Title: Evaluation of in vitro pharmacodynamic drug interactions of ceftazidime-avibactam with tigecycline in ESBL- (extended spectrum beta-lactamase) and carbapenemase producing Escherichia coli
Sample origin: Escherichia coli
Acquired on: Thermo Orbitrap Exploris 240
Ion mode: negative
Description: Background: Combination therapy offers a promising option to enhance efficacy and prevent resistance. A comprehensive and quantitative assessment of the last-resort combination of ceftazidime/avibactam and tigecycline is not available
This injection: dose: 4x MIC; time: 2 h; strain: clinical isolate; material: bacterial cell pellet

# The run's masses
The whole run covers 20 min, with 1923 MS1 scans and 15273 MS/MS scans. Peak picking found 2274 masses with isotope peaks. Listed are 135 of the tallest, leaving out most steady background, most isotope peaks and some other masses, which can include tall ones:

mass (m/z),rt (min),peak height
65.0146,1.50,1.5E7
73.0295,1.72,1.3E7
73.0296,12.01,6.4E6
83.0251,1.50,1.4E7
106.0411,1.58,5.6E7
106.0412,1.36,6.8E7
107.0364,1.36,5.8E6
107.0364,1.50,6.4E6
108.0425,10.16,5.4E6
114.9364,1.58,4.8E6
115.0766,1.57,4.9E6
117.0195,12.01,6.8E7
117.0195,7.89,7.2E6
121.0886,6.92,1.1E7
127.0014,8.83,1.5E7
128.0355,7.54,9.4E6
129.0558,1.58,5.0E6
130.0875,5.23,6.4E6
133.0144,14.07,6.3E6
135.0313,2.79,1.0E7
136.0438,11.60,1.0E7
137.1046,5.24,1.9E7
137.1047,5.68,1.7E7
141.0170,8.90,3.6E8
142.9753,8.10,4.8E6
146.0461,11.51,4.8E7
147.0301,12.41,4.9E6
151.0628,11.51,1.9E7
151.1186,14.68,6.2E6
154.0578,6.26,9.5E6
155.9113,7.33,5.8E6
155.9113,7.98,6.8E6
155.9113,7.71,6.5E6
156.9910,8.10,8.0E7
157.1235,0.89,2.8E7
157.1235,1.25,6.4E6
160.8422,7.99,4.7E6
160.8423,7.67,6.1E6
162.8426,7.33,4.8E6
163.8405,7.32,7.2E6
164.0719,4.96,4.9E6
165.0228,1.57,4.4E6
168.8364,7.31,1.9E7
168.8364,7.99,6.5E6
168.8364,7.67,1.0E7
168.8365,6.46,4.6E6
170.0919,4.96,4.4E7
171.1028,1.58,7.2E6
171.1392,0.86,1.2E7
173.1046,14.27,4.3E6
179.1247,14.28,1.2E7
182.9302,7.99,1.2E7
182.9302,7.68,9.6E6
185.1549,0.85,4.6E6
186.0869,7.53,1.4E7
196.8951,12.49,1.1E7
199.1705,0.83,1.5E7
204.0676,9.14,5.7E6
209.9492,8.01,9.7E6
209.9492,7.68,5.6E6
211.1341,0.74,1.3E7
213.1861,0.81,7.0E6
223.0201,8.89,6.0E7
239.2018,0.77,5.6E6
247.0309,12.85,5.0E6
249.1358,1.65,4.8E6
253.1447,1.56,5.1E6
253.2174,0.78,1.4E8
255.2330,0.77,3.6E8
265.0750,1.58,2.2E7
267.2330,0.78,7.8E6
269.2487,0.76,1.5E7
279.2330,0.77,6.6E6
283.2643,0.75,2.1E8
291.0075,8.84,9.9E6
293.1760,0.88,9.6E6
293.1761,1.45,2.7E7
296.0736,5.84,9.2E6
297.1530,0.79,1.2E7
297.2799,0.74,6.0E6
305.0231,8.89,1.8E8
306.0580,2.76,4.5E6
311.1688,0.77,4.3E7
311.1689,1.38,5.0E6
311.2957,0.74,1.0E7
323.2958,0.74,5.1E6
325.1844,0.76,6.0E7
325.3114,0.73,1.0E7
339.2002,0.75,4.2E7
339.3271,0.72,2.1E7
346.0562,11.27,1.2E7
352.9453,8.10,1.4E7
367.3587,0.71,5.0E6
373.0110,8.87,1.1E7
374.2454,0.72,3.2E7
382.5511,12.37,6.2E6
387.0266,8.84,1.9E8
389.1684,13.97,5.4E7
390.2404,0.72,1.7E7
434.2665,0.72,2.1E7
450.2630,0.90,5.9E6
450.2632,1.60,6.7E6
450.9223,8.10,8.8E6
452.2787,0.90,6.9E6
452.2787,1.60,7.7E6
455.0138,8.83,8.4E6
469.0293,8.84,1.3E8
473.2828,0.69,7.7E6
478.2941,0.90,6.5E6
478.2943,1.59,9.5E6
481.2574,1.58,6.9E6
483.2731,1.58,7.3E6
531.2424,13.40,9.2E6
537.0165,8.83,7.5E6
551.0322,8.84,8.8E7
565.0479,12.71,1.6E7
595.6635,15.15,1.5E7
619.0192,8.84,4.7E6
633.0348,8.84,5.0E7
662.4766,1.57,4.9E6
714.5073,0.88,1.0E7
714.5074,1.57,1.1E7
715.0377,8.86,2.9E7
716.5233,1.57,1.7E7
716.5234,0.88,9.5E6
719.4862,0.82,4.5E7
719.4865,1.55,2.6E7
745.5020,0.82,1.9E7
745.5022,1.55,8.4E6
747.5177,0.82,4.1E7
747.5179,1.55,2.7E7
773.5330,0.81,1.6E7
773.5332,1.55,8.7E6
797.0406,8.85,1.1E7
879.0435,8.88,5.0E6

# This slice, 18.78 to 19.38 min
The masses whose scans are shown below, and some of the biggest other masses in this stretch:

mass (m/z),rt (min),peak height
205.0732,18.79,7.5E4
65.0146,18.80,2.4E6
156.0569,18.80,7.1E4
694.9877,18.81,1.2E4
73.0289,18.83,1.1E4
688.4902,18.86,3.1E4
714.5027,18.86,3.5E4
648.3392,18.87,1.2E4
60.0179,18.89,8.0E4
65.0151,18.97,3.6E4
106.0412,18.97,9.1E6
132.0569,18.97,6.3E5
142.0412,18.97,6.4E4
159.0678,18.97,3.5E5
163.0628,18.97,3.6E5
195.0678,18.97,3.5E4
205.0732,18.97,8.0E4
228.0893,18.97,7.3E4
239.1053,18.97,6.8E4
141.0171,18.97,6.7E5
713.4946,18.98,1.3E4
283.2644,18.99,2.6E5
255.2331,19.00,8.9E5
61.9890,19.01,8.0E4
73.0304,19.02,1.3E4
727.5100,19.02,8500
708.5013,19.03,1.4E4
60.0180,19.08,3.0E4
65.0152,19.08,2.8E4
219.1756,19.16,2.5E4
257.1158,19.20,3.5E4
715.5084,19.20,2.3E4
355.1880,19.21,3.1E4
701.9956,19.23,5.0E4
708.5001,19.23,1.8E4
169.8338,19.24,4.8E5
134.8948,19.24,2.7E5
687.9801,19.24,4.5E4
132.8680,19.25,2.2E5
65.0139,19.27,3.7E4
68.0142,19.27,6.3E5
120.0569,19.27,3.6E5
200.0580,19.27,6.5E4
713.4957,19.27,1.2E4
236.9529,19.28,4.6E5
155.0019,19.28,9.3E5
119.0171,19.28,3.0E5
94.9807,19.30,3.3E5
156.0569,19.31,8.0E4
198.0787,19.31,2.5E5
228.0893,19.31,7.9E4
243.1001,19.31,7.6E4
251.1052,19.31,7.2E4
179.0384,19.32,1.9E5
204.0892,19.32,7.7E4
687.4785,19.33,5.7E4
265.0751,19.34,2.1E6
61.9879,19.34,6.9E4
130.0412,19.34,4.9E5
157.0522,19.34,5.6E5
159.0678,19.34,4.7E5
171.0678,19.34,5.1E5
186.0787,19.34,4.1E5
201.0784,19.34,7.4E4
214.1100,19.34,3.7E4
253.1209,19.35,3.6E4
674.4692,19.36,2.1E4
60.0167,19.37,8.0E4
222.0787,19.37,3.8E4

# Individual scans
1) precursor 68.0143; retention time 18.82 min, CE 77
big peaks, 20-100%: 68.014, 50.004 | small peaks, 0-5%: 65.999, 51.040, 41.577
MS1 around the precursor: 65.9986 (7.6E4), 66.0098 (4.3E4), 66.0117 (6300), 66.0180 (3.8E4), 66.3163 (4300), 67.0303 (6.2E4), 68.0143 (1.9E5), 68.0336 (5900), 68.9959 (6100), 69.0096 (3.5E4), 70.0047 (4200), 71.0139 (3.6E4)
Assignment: Likely formula C3H3NO ([M-H]-, ion C3H2NO-). Confidence 0.90.
Peak assignments: 68.014 = precursor; 50.004 = C3N-
Chance of each structure for C3H3NO [M-H]-: Propiolamide, C#CC(N)=O 0.07; 2-aminocycloprop-2-en-1-one, Nc1cc1=O 0.04; not listed 0.89

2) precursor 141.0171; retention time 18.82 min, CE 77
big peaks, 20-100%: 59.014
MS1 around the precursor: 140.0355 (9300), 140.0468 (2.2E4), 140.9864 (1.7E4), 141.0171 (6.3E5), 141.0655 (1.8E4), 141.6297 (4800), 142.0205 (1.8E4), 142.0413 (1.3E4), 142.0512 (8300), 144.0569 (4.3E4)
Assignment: Tentative composition C4H6NaO4-. This ion alone may not settle the call. Confidence 0.70.
Peak assignments: 59.014 = C2H3O2-

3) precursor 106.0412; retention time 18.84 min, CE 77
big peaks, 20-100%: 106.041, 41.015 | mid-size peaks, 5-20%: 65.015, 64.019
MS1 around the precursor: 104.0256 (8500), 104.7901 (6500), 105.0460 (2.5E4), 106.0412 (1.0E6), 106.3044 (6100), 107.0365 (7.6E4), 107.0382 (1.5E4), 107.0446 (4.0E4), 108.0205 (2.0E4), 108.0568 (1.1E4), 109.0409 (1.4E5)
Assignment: Likely formula C5H5N3 ([M-H]-, ion C5H4N3-). Confidence 0.90.
Peak assignments: 106.041 = precursor; 65.015 = C3HN2-; 64.019 = C4H2N-
Chance of each structure for C5H5N3 [M-H]-: 5-ethynyl-1H-imidazol-2-amine, C#Cc1cnc(N)[nH]1 0.10; CC(CC#N)=NC#N (in silico) 0.04; not listed 0.86

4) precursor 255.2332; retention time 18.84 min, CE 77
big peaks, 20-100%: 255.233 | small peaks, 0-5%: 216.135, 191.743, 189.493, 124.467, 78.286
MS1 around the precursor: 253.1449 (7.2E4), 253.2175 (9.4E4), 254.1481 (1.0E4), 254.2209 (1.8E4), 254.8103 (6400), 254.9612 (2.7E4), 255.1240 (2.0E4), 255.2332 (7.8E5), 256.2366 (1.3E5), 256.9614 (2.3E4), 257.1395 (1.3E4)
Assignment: Composition C16H31O2-; not identified further. This scan alone may not settle the call.

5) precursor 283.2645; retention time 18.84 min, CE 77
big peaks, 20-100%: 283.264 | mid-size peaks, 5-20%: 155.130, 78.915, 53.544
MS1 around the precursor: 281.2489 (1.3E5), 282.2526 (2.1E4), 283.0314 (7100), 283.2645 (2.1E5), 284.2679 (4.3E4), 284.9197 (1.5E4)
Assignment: Composition C18H35O2-; not identified further. This scan alone may not settle the call.

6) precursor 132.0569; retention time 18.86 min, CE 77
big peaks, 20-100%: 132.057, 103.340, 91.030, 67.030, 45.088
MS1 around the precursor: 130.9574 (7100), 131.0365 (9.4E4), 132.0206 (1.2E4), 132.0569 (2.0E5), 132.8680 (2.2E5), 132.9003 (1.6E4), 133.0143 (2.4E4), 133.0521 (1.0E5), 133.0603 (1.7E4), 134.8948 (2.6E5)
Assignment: Likely formula C7H7N3 ([M-H]-, ion C7H6N3-). Confidence 0.96.
Peak assignments: 132.057 = precursor; 91.030 = C5H3N2-; 67.030 = C3H3N2-
Chance of each structure for C7H7N3 [M-H]-: 1-(1H-pyrrol-2-yl)imidazole, c1c[nH]c(-n2ccnc2)c1 0.06; imidazo[1,2-a]pyridin-5-amine, Nc1cccc2nccn12 0.06; 3-(cyanomethyl)pentanedinitrile, N#CCC(CC#N)CC#N 0.06; 2-(1H-pyrrol-2-yl)-1H-imidazole, c1c[nH]c(-c2ncc[nH]2)c1 0.05; 1-(1H-pyrrol-3-yl)imidazole, c1cn(-c2cc[nH]c2)cn1 0.04; not listed 0.73

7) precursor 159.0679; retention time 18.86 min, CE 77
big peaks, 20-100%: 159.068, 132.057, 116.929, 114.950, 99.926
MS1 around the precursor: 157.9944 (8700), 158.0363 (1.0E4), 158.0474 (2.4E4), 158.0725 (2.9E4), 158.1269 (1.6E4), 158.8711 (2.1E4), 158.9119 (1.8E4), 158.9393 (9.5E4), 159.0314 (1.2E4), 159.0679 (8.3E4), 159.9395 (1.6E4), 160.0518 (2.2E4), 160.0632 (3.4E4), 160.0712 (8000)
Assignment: Likely inorganic or metal-containing ion. Confidence 0.80. The spectrum may be mixed.

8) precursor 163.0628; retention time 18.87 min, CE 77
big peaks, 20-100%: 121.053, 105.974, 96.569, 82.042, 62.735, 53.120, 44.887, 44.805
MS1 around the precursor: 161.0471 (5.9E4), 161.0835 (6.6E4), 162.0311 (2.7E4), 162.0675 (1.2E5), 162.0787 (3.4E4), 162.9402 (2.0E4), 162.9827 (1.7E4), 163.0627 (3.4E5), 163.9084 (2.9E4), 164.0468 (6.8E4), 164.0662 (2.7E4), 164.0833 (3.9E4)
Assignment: Likely formula C7H8N4O ([M-H]-, ion C7H7N4O-). Some main peaks are unassigned, so the spectrum may be mixed.

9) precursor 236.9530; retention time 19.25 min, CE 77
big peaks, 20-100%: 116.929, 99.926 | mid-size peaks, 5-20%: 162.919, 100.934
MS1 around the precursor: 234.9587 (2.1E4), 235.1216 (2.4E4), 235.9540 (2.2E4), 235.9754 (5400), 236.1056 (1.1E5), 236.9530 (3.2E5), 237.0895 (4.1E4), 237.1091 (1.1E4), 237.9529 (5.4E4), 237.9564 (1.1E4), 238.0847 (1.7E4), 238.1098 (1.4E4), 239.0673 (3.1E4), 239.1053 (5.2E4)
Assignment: Likely inorganic or metal-containing ion. This scan alone may not settle the call. Confidence 0.78.

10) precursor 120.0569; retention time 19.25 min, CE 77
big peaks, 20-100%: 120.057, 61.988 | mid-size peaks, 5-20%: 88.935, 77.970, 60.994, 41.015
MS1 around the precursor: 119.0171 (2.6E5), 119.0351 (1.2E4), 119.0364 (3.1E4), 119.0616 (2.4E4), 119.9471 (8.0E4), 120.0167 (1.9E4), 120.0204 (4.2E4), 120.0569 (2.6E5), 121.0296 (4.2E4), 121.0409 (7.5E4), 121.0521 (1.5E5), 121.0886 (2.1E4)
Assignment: Composition C6H6N3-; not identified further. This scan alone may not settle the call.

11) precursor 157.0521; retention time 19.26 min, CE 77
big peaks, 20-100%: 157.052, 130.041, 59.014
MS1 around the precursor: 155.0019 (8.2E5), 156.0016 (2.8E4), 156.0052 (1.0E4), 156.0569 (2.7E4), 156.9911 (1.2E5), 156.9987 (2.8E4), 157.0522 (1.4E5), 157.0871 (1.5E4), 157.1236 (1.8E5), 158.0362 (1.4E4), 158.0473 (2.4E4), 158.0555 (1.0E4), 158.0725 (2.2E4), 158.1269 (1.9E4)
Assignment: Composition C8H5N4-; not identified further. This scan alone may not settle the call. The spectrum may be mixed.

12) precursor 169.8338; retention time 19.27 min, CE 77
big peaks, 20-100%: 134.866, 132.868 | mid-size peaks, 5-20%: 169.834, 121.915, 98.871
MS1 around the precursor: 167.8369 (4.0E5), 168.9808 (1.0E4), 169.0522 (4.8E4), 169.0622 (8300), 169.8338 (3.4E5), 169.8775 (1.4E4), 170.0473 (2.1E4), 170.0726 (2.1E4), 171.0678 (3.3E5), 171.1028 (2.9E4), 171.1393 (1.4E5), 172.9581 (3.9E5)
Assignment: Likely inorganic or metal-containing ion. Confidence 0.65.

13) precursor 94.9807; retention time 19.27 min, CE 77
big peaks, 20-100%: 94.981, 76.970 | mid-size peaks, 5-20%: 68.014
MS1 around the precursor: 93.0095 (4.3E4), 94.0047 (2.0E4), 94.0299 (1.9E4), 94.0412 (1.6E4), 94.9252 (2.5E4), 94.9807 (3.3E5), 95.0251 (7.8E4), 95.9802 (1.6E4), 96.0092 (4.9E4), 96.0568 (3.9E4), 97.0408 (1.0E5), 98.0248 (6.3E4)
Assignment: Composition CH3O3S-; not identified further. This scan alone may not settle the call. Confidence 0.92.
Peak assignments: 94.981 = precursor; 76.970 = CHO2S-
Chance of each structure for CH4O3S [M-H]-: C=S(=O)(O)O 0.07; Methanesulfonic acid, CS(=O)(=O)O 0.06; hydroxymethanesulfinic acid, O=S(O)CO 0.03; not listed 0.84

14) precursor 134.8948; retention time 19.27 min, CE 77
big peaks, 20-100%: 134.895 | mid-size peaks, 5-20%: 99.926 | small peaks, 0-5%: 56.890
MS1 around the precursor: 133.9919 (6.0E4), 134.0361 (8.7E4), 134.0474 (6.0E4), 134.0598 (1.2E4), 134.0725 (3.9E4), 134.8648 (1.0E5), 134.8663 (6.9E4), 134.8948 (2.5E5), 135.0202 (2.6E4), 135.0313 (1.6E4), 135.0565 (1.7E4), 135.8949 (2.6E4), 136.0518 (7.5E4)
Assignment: Likely inorganic or metal-containing ion. This scan alone may not settle the call. Confidence 0.78.

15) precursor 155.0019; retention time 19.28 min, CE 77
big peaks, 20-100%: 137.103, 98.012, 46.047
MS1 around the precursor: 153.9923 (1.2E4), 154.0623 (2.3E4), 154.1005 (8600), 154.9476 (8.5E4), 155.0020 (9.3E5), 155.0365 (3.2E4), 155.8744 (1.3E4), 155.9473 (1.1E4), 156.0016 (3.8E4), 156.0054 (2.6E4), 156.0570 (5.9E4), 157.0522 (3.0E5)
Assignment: Tentative composition C3H7O5S-. This scan alone may not settle the call.

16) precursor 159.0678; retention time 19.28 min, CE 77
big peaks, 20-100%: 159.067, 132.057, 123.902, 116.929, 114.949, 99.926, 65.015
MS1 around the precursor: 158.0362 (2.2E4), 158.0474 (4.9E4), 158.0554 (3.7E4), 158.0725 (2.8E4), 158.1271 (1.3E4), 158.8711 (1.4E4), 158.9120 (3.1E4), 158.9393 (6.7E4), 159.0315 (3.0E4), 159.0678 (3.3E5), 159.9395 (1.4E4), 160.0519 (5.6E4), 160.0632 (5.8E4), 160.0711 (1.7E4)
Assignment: Tentative composition C8H7N4-. This scan alone may not settle the call. Some main peaks are unassigned, so the spectrum may be mixed.

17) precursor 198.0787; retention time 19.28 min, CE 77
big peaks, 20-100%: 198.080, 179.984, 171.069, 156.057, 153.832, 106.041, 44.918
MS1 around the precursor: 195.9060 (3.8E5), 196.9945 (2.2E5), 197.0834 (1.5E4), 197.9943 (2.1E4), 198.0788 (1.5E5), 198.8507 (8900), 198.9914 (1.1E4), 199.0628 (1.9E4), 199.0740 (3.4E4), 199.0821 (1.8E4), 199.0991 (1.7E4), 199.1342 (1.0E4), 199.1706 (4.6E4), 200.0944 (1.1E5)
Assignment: Likely formula C10H9N5 ([M-H]-, ion C10H8N5-). Confidence 0.86.
Peak assignments: 198.080 = precursor; 171.069 = C9H7N4-; 156.057 = C9H6N3-; 106.041 = C5H4N3-

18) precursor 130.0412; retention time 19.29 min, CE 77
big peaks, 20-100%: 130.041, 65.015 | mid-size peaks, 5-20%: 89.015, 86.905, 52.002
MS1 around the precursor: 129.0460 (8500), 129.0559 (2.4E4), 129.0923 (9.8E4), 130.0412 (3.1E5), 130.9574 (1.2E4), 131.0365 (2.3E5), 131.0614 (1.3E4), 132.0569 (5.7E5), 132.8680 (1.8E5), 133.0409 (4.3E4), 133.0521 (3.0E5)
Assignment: Likely formula C7H5N3 ([M-H]-, ion C7H4N3-). Confidence 0.89.
Peak assignments: 130.041 = precursor; 65.015 = C3HN2-
Chance of each structure for C7H5N3 [M-H]-: 3,4,10-triazabicyclo[5.3.0]deca-1(7),2,4,5,8-pentaene, C1=Cc2cc[nH]c2C=NN=1 0.14; 2-(1,3-dihydropyrrol-2-ylidene)propanedinitrile, N#CC(C#N)=C1CC=CN1 0.06; not listed 0.80

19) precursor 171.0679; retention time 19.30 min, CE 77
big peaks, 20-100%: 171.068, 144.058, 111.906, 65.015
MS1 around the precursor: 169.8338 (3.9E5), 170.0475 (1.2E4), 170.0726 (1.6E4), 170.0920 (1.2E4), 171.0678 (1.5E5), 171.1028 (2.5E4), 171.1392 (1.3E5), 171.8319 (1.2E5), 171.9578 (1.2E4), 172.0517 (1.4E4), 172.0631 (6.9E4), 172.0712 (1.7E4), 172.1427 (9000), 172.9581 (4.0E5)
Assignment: Likely formula C9H8N4 ([M-H]-, ion C9H7N4-). Confidence 0.88. The spectrum may be mixed.
Peak assignments: 171.068 = precursor; 144.058 = C8H6N3-; 65.015 = C3HN2-

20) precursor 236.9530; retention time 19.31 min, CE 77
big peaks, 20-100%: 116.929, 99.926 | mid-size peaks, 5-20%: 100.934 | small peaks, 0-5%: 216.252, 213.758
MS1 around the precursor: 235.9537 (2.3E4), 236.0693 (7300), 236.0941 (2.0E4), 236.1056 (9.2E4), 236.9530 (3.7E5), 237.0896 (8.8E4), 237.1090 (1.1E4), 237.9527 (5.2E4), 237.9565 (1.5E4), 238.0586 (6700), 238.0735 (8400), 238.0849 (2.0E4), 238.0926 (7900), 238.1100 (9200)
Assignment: Likely inorganic or metal-containing ion. This scan alone may not settle the call. Confidence 0.78.

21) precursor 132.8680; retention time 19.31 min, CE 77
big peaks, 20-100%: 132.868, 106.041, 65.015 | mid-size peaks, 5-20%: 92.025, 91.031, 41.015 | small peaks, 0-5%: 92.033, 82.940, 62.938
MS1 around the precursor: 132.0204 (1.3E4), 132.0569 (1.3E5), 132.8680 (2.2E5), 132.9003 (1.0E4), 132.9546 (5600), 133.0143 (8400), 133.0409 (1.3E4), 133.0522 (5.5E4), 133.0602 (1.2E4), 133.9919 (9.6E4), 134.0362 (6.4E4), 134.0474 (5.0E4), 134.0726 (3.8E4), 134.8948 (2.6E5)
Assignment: Unknown.

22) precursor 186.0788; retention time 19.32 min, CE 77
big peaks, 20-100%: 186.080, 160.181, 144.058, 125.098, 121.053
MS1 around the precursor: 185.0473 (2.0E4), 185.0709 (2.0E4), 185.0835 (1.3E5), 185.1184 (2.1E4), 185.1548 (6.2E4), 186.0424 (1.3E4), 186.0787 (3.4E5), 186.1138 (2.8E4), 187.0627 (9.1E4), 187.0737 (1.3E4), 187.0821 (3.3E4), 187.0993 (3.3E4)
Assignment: Likely formula C9H9N5 ([M-H]-, ion C9H8N5-).

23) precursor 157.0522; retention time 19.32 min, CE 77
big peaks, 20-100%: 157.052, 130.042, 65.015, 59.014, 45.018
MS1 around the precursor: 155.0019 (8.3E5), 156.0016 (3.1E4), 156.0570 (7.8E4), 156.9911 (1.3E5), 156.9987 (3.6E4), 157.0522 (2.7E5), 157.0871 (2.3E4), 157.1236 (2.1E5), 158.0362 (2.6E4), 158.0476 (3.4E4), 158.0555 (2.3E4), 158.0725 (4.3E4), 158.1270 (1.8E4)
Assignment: Likely formula C8H6N4 ([M-H]-, ion C8H5N4-). The spectrum may be mixed.

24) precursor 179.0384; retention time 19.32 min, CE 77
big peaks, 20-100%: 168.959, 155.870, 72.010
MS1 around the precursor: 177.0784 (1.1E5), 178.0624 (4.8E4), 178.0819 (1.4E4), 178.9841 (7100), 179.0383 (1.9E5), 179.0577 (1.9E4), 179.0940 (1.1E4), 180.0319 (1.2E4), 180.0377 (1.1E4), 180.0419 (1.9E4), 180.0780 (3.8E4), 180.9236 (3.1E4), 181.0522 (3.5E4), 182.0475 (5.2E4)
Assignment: Tentative composition C6H11O4S-. This scan alone may not settle the call. Some main peaks are unassigned, so the spectrum may be mixed.

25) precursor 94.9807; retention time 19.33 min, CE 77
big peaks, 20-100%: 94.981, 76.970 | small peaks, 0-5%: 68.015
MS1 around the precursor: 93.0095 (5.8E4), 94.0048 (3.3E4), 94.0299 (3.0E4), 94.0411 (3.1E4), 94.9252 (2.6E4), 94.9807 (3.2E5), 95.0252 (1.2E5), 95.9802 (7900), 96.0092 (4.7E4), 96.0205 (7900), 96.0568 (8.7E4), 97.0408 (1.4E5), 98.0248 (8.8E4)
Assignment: Likely formula CH4O3S ([M-H]-, ion CH3O3S-). This scan alone may not settle the call. Confidence 0.71.
Peak assignments: 94.981 = precursor; 76.970 = CHO2S-
Chance of each structure for CH4O3S [M-H]-: Methanesulfonic acid, CS(=O)(=O)O 0.29; C=S(=O)(O)O 0.05; hydroxymethanesulfinic acid, O=S(O)CO 0.03; not listed 0.63

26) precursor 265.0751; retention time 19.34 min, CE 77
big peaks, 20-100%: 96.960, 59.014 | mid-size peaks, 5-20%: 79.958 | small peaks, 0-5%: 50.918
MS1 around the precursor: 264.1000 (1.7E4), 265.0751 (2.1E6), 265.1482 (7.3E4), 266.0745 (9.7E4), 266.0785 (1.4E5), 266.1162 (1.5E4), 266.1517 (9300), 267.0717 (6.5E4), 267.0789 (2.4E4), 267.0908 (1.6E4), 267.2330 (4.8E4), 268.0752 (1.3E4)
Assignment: Composition C10H17O6S-; not identified further. This scan alone may not settle the call. Confidence 0.93.
Peak assignments: 96.960 = HO4S-; 59.014 = C2H3O2-

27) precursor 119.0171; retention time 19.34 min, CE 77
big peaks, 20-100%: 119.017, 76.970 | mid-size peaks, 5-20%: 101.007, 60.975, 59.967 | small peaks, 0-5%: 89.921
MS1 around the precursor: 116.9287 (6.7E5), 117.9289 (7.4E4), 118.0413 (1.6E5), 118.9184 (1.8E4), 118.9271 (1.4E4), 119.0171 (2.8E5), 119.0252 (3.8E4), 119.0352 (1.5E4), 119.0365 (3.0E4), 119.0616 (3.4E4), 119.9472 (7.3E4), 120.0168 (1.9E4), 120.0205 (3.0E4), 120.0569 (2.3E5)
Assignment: Tentative composition C4H7O2S-. Confidence 0.51.
Peak assignments: 119.017 = precursor; 101.007 = C4H5OS-; 76.970 = CHO2S-; 60.975 = CHOS-

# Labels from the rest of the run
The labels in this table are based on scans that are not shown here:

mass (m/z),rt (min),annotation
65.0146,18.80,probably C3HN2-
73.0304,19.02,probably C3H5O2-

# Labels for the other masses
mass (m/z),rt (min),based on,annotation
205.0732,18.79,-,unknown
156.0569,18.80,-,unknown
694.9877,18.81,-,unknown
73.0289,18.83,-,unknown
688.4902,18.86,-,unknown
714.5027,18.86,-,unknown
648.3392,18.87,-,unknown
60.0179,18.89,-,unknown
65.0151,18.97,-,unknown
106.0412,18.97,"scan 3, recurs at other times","probably C5H5N3 [M-H]- (perhaps background, or a peak's tail)"
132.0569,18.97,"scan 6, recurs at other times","probably C7H7N3 [M-H]- (perhaps background, or a peak's tail)"
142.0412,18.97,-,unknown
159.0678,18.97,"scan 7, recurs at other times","probably an inorganic or metal-containing ion (perhaps background, or a peak's tail)"
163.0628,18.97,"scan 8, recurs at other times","probably C7H8N4O [M-H]- (the spectrum may be mixed) (perhaps background, or a peak's tail)"
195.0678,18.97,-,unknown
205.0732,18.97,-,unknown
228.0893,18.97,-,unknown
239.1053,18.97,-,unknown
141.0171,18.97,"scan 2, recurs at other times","tentatively C4H6NaO4- (perhaps background, or a peak's tail)"
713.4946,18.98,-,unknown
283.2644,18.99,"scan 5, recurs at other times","probably C18H35O2- (perhaps background, or a peak's tail)"
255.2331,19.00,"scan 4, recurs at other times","probably C16H31O2- (perhaps background, or a peak's tail)"
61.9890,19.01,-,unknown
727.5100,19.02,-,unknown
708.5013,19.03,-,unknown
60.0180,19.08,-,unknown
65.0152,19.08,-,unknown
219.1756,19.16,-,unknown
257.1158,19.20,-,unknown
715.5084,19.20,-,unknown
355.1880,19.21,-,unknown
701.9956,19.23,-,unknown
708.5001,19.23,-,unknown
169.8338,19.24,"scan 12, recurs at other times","probably an inorganic or metal-containing ion (perhaps background, or a peak's tail)"
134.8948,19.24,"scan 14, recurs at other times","probably an inorganic or metal-containing ion (perhaps background, or a peak's tail)"
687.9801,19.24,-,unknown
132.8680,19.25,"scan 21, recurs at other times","unknown (perhaps background, or a peak's tail)"
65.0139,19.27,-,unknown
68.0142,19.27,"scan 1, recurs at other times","probably C3H3NO [M-H]- (perhaps background, or a peak's tail)"
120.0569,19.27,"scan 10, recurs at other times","probably C6H6N3- (perhaps background, or a peak's tail)"
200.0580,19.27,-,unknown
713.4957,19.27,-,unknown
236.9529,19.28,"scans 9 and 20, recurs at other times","probably an inorganic or metal-containing ion (perhaps background, or a peak's tail)"
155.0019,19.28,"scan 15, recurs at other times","tentatively C3H7O5S- (perhaps background, or a peak's tail)"
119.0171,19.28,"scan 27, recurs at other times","tentatively C4H7O2S- (perhaps background, or a peak's tail)"
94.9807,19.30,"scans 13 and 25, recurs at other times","probably CH4O3S [M-H]- (perhaps background, or a peak's tail)"
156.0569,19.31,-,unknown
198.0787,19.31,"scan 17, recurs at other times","probably C10H9N5 [M-H]- (perhaps background, or a peak's tail)"
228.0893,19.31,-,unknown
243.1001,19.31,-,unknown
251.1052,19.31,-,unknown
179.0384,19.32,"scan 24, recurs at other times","tentatively C6H11O4S- (the spectrum may be mixed) (perhaps background, or a peak's tail)"
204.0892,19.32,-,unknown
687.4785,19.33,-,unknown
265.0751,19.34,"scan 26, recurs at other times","probably C10H17O6S- (perhaps background, or a peak's tail)"
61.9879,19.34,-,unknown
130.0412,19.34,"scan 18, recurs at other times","probably C7H5N3 [M-H]- (perhaps background, or a peak's tail)"
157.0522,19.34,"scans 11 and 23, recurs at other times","probably C8H6N4 [M-H]- (the spectrum may be mixed) (perhaps background, or a peak's tail)"
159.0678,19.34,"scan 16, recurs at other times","tentatively C8H7N4- (the spectrum may be mixed) (perhaps background, or a peak's tail)"
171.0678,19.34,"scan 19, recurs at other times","probably C9H8N4 [M-H]- (the spectrum may be mixed) (perhaps background, or a peak's tail)"
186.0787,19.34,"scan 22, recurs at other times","probably C9H9N5 [M-H]- (perhaps background, or a peak's tail)"
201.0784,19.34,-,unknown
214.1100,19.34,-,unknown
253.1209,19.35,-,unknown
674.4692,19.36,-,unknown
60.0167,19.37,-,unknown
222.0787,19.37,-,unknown